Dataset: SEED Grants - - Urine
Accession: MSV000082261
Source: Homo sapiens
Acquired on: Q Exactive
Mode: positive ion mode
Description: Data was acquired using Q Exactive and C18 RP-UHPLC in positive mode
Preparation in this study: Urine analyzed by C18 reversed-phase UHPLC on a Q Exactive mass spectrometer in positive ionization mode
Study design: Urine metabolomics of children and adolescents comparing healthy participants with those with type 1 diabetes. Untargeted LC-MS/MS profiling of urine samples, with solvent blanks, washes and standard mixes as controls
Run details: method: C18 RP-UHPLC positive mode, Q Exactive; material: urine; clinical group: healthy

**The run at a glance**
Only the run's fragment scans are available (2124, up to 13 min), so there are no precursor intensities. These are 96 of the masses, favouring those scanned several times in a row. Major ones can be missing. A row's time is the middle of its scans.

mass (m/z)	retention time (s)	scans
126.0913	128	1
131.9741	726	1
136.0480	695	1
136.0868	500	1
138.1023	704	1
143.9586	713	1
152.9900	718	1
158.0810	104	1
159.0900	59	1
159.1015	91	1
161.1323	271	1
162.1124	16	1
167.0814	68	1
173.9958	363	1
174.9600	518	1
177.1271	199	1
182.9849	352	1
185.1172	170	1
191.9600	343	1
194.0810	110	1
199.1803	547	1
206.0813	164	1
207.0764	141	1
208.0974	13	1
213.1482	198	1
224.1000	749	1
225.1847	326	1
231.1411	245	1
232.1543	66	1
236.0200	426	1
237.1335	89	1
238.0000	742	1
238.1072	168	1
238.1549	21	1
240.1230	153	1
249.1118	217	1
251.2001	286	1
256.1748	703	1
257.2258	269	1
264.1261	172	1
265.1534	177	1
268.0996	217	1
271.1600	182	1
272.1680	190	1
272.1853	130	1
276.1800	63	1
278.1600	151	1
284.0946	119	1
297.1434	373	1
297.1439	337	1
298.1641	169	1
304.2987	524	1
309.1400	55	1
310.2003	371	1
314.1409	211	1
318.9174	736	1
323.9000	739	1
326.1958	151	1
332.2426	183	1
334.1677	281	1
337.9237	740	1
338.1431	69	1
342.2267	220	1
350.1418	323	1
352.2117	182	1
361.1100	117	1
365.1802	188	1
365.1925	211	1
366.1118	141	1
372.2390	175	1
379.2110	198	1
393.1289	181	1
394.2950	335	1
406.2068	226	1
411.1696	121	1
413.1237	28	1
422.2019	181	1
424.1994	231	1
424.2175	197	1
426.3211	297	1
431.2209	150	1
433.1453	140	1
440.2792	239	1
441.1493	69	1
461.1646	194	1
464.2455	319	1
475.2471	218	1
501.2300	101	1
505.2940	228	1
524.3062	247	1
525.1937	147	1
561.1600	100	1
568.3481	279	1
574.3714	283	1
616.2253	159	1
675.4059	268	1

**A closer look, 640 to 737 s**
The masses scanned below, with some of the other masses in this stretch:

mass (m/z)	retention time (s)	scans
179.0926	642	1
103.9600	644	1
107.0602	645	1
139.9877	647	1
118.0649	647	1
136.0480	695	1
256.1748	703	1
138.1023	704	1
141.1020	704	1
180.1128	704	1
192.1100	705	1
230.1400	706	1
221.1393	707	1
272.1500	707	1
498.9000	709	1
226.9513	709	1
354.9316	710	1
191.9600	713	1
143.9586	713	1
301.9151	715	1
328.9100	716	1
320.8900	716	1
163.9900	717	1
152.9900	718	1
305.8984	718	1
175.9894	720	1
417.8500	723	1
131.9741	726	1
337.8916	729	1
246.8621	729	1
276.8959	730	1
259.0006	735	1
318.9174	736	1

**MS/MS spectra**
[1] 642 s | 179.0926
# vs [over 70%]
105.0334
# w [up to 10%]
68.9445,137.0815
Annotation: Ion C8H11N4O+, likely [M+H]+ of C8H10N4O; structure open. A better scan would help confirm this.
Ranked candidates for C8H10N4O [M+H]+: 33% N-(diaminomethylideneamino)benzamide, NC(N)=NNC(=O)c1ccccc1; 9% N-[(E)-C-aminocarbonohydrazonoyl]benzamide, NN=C(N)NC(=O)c1ccccc1; 58% none of these

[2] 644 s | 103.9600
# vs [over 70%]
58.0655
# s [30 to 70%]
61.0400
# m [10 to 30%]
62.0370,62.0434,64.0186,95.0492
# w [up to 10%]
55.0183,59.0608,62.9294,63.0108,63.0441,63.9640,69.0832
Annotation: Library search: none. No formula scored well.

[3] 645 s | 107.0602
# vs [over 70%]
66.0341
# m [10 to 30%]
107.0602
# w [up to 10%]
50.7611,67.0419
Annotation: Ion formula C6H7N2+; adduct and structure open.

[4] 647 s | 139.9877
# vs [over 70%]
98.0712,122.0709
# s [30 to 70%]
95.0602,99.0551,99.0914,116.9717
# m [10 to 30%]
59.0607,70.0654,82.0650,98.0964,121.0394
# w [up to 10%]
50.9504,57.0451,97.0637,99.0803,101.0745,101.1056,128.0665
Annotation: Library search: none. No formula scored well.

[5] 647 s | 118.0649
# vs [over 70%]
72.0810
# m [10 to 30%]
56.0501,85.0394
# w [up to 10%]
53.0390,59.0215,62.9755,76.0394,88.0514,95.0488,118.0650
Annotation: Ion formula C8H8N+; adduct and structure open. A better scan would help confirm this. Some main peaks are unassigned, so the spectrum may be mixed.

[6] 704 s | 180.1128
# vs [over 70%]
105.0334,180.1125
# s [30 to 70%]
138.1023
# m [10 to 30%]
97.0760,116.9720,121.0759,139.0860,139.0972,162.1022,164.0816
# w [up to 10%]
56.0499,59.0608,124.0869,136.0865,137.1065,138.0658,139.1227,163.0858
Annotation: Fragment formulas: 138.1023 C7H12N3+, 105.0334 C7H5O+. Ion formula C9H14N3O+; adduct and structure open.

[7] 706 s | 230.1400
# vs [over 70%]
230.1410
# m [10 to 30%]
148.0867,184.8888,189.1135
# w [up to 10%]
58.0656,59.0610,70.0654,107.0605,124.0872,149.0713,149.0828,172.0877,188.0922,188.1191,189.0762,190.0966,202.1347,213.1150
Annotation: Fragment formulas: 189.1135 C10H13N4+, 172.0877 C10H10N3+, 148.0867 C8H10N3+, 70.0654 C4H8N+. Ion formula C12H16N5+; adduct and structure open.

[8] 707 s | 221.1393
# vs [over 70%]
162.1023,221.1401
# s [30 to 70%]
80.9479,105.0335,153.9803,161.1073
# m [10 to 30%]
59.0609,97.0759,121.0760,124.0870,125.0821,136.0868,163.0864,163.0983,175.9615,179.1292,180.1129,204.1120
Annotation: Ion formula C11H17N4O+; adduct and structure open. This ion alone may not settle the call.

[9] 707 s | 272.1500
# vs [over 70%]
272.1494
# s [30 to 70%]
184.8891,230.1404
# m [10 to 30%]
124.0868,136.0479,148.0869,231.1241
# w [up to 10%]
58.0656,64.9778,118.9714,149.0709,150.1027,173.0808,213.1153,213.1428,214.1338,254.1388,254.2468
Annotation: Ion formula C14H18N5O+; adduct and structure open. This ion alone may not settle the call.

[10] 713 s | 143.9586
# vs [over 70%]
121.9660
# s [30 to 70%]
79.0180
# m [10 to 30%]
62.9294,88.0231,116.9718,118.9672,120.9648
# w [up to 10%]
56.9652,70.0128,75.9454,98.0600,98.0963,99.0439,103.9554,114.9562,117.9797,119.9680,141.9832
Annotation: Likely inorganic or metal-containing ion.

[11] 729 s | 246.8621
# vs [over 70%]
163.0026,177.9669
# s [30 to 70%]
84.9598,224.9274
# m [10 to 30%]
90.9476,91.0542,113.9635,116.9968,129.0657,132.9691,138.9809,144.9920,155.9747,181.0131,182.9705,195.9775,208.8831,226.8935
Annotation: Likely inorganic or metal-containing ion.

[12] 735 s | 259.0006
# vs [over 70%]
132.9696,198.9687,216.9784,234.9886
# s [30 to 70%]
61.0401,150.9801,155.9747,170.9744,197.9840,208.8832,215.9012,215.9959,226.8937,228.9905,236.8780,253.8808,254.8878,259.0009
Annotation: Likely inorganic or metal-containing ion.

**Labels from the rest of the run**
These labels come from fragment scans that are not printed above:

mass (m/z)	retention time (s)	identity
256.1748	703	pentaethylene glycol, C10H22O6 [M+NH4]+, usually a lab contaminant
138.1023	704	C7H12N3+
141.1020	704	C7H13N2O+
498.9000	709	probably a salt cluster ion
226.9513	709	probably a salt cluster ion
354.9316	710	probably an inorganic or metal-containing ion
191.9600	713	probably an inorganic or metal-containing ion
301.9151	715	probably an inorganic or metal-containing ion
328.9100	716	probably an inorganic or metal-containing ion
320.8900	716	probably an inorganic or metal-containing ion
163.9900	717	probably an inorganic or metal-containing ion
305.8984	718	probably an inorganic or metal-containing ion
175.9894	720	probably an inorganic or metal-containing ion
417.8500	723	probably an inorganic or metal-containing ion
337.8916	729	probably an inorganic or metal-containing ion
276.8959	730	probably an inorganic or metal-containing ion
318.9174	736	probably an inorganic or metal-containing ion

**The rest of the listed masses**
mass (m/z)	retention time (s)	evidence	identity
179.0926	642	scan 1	probably C8H10N4O [M+H]+
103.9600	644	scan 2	not assigned
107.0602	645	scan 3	C6H7N2+
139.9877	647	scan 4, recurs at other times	not assigned (perhaps background, or a peak's tail)
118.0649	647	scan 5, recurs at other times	probably C8H8N+ (the spectrum may be mixed) (perhaps background, or a peak's tail)
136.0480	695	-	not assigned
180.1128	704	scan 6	C9H14N3O+
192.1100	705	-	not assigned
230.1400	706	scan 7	C12H16N5+
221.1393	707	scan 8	probably C11H17N4O+
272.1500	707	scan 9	probably C14H18N5O+
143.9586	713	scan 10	probably an inorganic or metal-containing ion
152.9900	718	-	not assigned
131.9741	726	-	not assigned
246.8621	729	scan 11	probably an inorganic or metal-containing ion
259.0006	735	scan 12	probably an inorganic or metal-containing ion